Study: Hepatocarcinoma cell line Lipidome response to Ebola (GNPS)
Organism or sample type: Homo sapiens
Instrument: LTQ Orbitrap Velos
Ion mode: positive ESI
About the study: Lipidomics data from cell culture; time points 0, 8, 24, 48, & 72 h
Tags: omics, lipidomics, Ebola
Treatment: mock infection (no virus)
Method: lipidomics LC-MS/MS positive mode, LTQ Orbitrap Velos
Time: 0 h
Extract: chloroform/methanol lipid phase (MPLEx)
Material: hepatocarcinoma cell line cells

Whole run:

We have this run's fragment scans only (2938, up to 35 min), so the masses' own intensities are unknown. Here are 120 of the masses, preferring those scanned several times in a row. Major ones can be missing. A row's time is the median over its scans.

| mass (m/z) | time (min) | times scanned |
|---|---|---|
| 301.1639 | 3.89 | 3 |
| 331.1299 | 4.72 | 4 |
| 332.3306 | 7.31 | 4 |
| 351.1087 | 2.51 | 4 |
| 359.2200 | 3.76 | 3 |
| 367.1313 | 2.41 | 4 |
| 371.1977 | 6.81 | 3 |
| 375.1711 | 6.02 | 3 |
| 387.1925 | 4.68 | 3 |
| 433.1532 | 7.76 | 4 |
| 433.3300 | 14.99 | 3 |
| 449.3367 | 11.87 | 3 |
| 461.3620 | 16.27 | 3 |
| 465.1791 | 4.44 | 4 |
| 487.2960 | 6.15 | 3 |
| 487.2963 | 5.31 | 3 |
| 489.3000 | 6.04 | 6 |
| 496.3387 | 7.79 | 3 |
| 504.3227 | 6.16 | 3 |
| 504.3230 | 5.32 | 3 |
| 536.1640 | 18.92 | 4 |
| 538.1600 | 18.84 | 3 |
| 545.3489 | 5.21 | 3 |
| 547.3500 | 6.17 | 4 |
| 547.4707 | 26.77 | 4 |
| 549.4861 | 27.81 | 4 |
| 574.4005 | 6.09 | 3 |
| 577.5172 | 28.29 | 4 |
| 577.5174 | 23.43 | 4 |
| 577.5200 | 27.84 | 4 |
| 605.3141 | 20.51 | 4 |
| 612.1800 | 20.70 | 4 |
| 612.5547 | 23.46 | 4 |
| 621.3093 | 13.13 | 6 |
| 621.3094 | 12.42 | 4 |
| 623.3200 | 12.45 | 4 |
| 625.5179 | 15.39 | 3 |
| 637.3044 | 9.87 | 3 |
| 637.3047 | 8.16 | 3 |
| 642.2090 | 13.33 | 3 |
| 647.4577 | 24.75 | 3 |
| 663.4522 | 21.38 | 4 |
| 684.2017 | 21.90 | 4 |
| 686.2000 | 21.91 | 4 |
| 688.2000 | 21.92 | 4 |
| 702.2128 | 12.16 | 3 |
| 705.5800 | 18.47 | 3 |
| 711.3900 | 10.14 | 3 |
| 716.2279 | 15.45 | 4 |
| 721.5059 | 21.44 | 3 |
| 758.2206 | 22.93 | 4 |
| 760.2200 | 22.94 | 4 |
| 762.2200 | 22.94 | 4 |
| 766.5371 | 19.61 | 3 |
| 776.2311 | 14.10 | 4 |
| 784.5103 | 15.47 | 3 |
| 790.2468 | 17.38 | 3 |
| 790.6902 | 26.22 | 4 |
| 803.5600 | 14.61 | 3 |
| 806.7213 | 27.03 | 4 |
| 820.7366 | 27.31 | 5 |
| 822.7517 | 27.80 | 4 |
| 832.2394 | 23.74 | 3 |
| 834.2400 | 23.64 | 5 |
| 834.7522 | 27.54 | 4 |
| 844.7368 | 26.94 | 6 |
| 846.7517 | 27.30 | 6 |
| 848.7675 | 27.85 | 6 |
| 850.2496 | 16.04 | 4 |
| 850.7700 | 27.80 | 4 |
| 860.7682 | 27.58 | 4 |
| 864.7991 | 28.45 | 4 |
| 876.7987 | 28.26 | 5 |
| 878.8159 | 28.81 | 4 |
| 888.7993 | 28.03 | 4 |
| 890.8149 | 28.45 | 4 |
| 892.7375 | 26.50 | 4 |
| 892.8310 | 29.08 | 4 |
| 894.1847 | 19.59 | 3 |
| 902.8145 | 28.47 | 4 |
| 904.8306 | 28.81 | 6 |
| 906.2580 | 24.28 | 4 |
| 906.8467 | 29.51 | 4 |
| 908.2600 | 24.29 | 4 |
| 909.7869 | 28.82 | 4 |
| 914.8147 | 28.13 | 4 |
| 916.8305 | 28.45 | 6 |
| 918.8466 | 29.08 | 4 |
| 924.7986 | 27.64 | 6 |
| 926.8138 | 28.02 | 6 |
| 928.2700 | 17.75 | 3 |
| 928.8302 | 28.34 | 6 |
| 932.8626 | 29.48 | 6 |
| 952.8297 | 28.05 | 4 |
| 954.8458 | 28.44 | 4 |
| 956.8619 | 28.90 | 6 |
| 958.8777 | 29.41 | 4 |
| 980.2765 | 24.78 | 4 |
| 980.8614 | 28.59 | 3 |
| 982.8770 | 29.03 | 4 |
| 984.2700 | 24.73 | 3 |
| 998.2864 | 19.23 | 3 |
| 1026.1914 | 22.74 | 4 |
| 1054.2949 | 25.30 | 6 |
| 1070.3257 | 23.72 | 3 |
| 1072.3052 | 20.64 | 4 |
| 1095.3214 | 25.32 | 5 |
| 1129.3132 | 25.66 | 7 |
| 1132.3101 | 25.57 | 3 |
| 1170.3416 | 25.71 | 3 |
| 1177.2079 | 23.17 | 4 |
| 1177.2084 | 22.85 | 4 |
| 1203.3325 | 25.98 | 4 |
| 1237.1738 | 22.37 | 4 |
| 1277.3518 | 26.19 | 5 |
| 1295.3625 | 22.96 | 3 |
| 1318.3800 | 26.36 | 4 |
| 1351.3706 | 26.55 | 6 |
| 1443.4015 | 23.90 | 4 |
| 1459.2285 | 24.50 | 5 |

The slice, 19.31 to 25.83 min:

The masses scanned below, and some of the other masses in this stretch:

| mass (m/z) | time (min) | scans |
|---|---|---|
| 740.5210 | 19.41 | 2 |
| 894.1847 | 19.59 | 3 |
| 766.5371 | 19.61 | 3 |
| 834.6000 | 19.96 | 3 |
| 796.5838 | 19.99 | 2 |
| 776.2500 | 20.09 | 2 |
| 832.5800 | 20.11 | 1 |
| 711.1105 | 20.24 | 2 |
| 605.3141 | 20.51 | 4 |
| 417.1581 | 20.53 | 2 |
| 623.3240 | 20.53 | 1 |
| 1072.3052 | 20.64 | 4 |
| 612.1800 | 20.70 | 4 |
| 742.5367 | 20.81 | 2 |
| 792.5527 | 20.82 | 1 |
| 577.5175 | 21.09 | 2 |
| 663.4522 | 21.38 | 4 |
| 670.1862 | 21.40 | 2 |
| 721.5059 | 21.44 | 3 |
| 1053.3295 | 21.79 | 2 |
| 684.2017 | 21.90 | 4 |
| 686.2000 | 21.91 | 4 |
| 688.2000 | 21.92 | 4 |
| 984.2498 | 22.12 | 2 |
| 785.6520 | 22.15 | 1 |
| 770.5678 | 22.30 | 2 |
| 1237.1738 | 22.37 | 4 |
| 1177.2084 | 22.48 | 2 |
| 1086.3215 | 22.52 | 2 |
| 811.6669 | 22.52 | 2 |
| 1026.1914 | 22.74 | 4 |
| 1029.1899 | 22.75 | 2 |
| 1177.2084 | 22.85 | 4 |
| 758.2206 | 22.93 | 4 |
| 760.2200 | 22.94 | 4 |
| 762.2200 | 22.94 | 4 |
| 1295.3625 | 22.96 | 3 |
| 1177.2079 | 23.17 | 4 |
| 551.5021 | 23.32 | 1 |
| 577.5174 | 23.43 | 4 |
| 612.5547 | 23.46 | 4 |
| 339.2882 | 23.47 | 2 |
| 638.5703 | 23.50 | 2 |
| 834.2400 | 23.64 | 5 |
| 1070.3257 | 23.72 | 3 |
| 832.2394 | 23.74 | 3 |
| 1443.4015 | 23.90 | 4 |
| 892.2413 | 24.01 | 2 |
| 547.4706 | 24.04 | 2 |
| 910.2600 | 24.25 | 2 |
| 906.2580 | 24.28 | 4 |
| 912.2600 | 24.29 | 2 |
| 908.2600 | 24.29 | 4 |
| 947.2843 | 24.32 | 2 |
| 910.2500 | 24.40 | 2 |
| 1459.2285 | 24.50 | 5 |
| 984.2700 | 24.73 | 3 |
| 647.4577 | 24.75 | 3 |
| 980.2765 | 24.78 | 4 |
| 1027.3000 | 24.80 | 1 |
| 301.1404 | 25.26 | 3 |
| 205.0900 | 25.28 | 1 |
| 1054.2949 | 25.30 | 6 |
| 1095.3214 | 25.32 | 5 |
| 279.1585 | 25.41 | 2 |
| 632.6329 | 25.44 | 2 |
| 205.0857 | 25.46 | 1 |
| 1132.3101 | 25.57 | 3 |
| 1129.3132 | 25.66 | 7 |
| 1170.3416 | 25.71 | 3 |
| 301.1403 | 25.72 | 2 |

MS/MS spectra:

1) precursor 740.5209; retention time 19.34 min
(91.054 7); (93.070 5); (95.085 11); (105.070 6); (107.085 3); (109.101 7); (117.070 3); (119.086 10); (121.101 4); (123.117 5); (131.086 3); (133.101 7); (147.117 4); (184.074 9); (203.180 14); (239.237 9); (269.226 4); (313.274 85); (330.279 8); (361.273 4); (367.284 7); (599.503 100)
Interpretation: Composition C41H75NO8P+; not identified further. Confidence 1.00. Class: Glycerophospholipids.
Peak formulas, by exact mass: 599.503 C39H67O4+ (C2H8NO4P lost); 367.284 C22H39O4+; 361.273 C23H37O3+; 330.279 C22H36NO+; 313.274 C19H37O3+; 269.226 C20H29+; 239.237 C16H31O+; 203.180 C15H23+; 184.074 C5H15NO4P+; 133.101 C10H13+; 123.117 C9H15+; 121.101 C9H13+; 119.086 C9H11+; 109.101 C8H13+; 105.070 C8H9+; 95.085 C7H11+; 93.070 C7H9+; 91.054 C7H7+

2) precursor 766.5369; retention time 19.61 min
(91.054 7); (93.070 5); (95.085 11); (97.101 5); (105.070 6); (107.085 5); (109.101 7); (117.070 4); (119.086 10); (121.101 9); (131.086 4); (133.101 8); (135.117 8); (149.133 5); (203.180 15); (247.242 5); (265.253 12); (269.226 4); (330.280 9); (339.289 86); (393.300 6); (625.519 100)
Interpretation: phosphatidylethanolamine; PE 38:5; C43H76NO8P; [M+H]+.
Peak formulas, by exact mass: 625.519 C41H69O4+ (C2H8NO4P lost); 393.300 C24H41O4+; 339.289 C21H39O3+; 330.280 C22H36NO+; 265.253 C18H33O+; 247.242 C18H31+; 203.180 C15H23+; 149.133 C11H17+; 135.117 C10H15+; 133.101 C10H13+; 131.086 C10H11+; 121.101 C9H13+; 119.086 C9H11+; 109.101 C8H13+; 107.085 C8H11+; 105.070 C8H9+; 97.101 C7H13+; 95.085 C7H11+; 93.070 C7H9+; 91.054 C7H7+

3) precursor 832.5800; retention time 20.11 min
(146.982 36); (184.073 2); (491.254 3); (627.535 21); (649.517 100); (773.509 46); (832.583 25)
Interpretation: C46H84NNaO8P+; most likely C46H84NO8P as [M+Na]+. No structure assigned. Confidence 0.96.
Peak formulas, by exact mass: 832.583 C46H84NNaO8P+ (precursor); 773.509 C43H75NaO8P+ (C3H9N lost); 146.982 C2H5NaO4P+

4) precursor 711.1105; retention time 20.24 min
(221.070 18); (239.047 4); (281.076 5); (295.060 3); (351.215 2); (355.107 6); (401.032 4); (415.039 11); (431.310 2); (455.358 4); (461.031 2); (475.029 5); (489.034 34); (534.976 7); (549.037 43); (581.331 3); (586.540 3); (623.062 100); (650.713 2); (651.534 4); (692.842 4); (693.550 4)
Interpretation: Reads as siloxane background ion. A better scan would help confirm this. Confidence 0.93.

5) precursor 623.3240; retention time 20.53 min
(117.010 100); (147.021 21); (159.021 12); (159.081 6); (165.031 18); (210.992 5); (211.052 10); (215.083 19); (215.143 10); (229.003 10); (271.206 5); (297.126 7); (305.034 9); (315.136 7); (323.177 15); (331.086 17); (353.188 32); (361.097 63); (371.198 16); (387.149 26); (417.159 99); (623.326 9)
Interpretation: Composition C33H53O7P2+; not identified further. This ion alone may not settle the call. Confidence 0.90.
Peak formulas, by exact mass: 623.326 C33H53O7P2+ (precursor); 417.159 C19H31O6P2+; 387.149 C18H29O5P2+; 361.097 C15H23O6P2+; 353.188 C19H30O4P+; 331.086 C14H21O5P2+; 323.177 C18H28O3P+; 305.034 C11H15O6P2+; 297.126 C15H22O4P+; 271.206 C19H27O+; 229.003 C5H11O6P2+; 215.143 C15H19O+; 215.083 C10H16O3P+; 211.052 C10H12O3P+; 210.992 C5H9O5P2+; 165.031 C5H10O4P+; 159.081 C11H11O+; 159.021 C6H8O3P+; 147.021 C5H8O3P+

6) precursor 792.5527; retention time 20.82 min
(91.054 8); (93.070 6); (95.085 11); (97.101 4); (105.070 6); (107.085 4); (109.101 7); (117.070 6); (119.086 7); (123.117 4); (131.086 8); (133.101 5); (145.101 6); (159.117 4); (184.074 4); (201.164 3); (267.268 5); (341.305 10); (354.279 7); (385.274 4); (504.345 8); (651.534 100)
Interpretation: [M+H]+ of PE 40:6, C45H78NO8P (rule-based lipid annotation).
Peak formulas, by exact mass: 651.534 C43H71O4+ (C2H8NO4P lost); 504.345 C26H51NO6P+; 385.274 C25H37O3+; 354.279 C24H36NO+; 341.305 C21H41O3+; 267.268 C18H35O+; 145.101 C11H13+; 133.101 C10H13+; 131.086 C10H11+; 119.086 C9H11+; 117.070 C9H9+; 109.101 C8H13+; 107.085 C8H11+; 105.070 C8H9+; 97.101 C7H13+; 95.085 C7H11+; 93.070 C7H9+; 91.054 C7H7+

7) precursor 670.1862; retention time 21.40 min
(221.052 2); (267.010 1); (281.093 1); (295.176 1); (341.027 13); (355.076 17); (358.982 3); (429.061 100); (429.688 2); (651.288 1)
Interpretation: Reads as siloxane background ion. A better scan would help confirm this. Confidence 0.93.

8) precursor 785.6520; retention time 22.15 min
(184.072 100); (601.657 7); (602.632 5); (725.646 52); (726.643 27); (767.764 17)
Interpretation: Level 3: SM 40:2;O2 | C45H89N2O6P | [M+H]+.

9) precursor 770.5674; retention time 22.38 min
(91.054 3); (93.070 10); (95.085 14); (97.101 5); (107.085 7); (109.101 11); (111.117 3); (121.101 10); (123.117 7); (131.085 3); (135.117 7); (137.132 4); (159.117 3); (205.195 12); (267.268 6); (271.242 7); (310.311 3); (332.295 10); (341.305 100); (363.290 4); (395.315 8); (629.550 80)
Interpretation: phosphatidylethanolamine; PE 38:3; C43H80NO8P; [M+H]+.
Peak formulas, by exact mass: 629.550 C41H73O4+ (C2H8NO4P lost); 395.315 C24H43O4+; 363.290 C23H39O3+; 341.305 C21H41O3+; 332.295 C22H38NO+; 271.242 C20H31+; 267.268 C18H35O+; 205.195 C15H25+; 135.117 C10H15+; 123.117 C9H15+; 121.101 C9H13+; 109.101 C8H13+; 107.085 C8H11+; 97.101 C7H13+; 95.085 C7H11+; 93.070 C7H9+

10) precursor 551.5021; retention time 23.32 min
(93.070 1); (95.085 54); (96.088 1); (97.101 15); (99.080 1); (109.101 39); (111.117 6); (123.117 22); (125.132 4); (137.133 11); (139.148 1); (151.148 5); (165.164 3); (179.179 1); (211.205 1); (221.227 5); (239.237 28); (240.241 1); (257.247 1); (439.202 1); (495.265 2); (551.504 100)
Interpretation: Composition C35H67O4+; not identified further. Confidence 1.00. Class: Glycerolipids.
Peak formulas, by exact mass: 551.504 C35H67O4+ (precursor); 239.237 C16H31O+; 221.227 C16H29+; 165.164 C12H21+; 151.148 C11H19+; 137.133 C10H17+; 125.132 C9H17+; 123.117 C9H15+; 111.117 C8H15+; 109.101 C8H13+; 97.101 C7H13+; 95.085 C7H11+

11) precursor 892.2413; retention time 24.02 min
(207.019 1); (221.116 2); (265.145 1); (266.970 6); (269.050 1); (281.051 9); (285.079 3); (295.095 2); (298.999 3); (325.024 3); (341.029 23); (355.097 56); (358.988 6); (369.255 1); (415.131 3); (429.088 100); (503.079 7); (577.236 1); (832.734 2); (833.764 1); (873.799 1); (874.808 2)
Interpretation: Reads as siloxane background ion. A better scan would help confirm this. Confidence 0.93.

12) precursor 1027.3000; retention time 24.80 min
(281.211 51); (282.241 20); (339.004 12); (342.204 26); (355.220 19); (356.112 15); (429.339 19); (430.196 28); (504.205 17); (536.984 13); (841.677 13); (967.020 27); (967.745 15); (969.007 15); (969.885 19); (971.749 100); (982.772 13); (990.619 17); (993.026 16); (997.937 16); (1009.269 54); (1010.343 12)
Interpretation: Reads as siloxane background ion. A better scan would help confirm this. Confidence 0.93.

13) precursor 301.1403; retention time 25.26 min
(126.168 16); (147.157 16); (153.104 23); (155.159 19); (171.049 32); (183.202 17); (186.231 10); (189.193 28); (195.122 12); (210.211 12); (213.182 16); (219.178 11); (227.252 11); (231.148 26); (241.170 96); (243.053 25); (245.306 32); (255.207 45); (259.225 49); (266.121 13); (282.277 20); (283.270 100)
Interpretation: Ion formula probably C16H22NaO4+. A better scan would help confirm this. Some main peaks are unassigned, so the spectrum may be mixed.

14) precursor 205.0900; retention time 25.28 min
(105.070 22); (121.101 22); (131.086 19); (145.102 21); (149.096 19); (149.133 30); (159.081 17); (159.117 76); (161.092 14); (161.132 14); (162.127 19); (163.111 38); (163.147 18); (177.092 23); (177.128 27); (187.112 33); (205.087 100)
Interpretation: Small ions: 159.117 C12H15+. No confident formula. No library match.

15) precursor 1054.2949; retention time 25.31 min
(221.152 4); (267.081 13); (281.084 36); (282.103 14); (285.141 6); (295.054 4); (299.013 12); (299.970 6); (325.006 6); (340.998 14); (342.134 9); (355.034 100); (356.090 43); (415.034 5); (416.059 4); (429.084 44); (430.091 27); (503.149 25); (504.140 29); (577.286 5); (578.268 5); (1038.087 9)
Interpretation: Reads as siloxane background ion. A better scan would help confirm this. Confidence 0.93.

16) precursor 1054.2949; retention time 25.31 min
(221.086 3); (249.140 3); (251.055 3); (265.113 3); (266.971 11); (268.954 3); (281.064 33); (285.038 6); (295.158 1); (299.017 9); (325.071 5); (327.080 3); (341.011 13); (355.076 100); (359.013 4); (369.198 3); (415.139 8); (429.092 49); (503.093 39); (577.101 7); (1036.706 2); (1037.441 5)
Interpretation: Reads as siloxane background ion. A better scan would help confirm this. Confidence 0.93.

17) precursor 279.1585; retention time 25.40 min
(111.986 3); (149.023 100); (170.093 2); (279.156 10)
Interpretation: C16H23O4+; most likely C16H22O4 as [M+H]+. No structure assigned. Confidence 0.77. Class: Benzene and substituted derivatives.
Candidates for C16H22O4 [M+H]+, with the chance of each: Dibutyl phthalate, CCCCOC(=O)c1ccccc1C(=O)OCCCC 0.27; Diisobutyl phthalate, CC(C)COC(=O)c1ccccc1C(=O)OCC(C)C 0.07; Octyl hydrogen phthalate, CCCCCCCCOC(=O)c1ccccc1C(=O)O 0.06; none of these 0.60
Peak formulas, by exact mass: 279.156 C16H23O4+ (precursor); 149.023 C8H5O3+ (C8H18O lost)

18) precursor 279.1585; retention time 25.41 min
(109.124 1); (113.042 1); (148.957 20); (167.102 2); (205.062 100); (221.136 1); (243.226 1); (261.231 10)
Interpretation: Composition C16H23O4+; not identified further. A better scan would help confirm this. Some main peaks are unassigned, so the spectrum may be mixed.

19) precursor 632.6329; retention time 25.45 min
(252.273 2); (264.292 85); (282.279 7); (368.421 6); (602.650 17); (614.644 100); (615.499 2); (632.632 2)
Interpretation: Composition C42H82NO2+; not identified further. A better scan would help confirm this. Some main peaks are unassigned, so the spectrum may be mixed.

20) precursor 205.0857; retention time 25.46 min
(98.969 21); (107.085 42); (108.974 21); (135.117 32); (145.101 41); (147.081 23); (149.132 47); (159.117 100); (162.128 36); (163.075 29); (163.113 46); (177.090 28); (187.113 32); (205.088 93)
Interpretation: Ion formula probably C12H13O3+. A better scan would help confirm this.

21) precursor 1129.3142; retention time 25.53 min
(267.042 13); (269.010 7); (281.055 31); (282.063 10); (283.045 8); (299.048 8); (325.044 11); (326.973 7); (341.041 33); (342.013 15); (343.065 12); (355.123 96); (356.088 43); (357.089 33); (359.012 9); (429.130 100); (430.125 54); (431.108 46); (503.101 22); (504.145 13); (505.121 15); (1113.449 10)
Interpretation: Reads as siloxane background ion. A better scan would help confirm this. Confidence 0.93.

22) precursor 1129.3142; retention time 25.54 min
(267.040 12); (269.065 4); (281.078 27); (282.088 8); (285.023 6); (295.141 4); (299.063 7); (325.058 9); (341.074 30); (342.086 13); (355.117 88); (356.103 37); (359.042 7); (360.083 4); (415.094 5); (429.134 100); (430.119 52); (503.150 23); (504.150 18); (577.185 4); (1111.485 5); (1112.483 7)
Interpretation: Reads as siloxane background ion. A better scan would help confirm this. Confidence 0.93.

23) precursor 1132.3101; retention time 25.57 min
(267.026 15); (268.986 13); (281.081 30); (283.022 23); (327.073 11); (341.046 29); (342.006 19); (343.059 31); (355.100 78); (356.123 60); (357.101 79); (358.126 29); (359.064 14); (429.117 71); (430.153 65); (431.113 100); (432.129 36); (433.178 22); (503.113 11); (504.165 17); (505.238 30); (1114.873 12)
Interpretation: Reads as siloxane background ion. A better scan would help confirm this. Confidence 0.93.

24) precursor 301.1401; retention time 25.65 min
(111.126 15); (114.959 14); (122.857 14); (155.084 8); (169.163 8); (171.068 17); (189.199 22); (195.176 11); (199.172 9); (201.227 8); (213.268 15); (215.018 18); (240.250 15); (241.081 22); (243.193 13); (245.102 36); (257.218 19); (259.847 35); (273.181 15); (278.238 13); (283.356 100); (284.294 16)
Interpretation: Ion formula probably C16H22NaO4+. A better scan would help confirm this. Some main peaks are unassigned, so the spectrum may be mixed.

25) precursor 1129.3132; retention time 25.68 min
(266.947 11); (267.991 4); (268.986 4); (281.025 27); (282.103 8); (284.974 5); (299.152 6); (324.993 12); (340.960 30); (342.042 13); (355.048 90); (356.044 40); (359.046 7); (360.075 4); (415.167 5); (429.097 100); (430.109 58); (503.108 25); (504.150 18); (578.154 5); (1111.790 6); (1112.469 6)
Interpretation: Reads as siloxane background ion. A better scan would help confirm this. Confidence 0.93.

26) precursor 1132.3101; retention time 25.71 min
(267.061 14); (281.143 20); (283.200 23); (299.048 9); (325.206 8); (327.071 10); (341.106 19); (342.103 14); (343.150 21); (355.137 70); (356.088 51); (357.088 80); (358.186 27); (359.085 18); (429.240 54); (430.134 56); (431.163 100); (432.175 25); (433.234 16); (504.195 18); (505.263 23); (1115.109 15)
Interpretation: Reads as siloxane background ion. A better scan would help confirm this. Confidence 0.93.

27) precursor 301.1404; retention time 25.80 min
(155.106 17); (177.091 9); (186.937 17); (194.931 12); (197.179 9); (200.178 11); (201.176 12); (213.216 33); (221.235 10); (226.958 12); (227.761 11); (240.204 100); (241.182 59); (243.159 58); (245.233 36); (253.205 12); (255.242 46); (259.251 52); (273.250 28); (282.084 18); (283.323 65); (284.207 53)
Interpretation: Ion formula probably C16H22NaO4+. A better scan would help confirm this. Some main peaks are unassigned, so the spectrum may be mixed.

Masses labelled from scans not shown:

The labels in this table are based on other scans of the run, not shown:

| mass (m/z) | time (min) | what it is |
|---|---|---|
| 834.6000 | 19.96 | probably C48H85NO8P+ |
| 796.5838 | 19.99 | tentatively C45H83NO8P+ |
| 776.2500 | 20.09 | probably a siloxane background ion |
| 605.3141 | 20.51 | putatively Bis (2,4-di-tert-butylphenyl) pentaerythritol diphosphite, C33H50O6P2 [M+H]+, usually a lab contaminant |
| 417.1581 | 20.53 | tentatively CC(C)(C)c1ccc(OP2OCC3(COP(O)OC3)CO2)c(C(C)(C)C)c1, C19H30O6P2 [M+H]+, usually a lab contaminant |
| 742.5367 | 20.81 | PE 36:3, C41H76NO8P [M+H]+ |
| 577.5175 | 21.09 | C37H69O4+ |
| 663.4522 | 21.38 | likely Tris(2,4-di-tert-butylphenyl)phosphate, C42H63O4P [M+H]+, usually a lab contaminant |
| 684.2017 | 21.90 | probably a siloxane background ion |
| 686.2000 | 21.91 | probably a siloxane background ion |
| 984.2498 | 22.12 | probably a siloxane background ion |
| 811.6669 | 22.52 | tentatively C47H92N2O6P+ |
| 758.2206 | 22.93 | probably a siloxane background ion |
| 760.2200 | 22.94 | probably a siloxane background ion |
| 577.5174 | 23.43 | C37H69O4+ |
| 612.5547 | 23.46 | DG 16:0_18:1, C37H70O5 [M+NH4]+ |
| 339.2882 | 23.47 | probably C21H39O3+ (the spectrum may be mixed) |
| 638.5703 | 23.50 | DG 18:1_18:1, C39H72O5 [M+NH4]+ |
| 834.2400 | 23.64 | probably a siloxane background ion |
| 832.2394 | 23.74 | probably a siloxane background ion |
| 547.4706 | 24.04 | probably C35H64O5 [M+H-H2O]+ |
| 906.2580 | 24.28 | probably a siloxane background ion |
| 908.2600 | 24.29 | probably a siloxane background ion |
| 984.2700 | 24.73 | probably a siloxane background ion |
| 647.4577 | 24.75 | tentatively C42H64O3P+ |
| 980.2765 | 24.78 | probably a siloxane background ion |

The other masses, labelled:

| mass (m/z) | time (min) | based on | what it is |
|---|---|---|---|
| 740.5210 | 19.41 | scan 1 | C41H75NO8P+ |
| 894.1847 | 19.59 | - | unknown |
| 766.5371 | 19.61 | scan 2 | PE 38:5, C43H76NO8P [M+H]+ |
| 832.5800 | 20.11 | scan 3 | probably C46H84NO8P [M+Na]+ |
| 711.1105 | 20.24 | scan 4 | probably a siloxane background ion |
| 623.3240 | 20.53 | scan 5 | probably C33H53O7P2+ |
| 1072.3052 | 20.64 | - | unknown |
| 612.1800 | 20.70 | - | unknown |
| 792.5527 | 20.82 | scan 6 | PE 40:6, C45H78NO8P [M+H]+ |
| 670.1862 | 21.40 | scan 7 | probably a siloxane background ion |
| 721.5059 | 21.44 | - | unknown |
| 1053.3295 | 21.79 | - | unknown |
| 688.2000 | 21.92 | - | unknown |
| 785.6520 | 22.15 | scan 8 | SM 40:2;O2, C45H89N2O6P [M+H]+ |
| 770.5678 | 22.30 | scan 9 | PE 38:3, C43H80NO8P [M+H]+ |
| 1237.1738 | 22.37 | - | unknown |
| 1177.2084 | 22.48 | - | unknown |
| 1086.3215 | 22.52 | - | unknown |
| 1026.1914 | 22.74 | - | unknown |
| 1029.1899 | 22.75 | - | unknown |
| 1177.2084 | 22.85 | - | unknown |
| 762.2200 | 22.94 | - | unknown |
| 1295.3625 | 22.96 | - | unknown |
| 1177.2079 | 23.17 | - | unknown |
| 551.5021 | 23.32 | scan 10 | C35H67O4+ |
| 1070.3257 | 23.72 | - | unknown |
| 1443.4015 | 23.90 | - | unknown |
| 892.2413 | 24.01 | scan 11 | probably a siloxane background ion |
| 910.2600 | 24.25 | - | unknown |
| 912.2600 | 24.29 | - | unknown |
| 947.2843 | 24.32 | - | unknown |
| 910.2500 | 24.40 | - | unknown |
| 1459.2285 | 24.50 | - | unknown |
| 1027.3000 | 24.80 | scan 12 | probably a siloxane background ion |
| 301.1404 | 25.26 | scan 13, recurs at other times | tentatively C16H22NaO4+ (the spectrum may be mixed) (perhaps background, or a peak's tail) |
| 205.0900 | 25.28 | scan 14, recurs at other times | unknown (perhaps background, or a peak's tail) |
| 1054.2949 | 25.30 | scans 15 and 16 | probably a siloxane background ion |
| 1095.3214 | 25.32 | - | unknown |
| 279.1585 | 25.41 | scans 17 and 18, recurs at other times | probably C16H22O4 [M+H]+ (perhaps background, or a peak's tail) |
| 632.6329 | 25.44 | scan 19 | probably C42H82NO2+ (the spectrum may be mixed) |
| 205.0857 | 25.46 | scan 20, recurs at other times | tentatively C12H13O3+ (perhaps background, or a peak's tail) |
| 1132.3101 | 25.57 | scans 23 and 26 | probably a siloxane background ion |
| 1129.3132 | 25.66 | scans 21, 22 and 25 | probably a siloxane background ion |
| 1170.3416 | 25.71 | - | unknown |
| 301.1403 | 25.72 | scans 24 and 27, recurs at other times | tentatively C16H22NaO4+ (the spectrum may be mixed) (perhaps background, or a peak's tail) |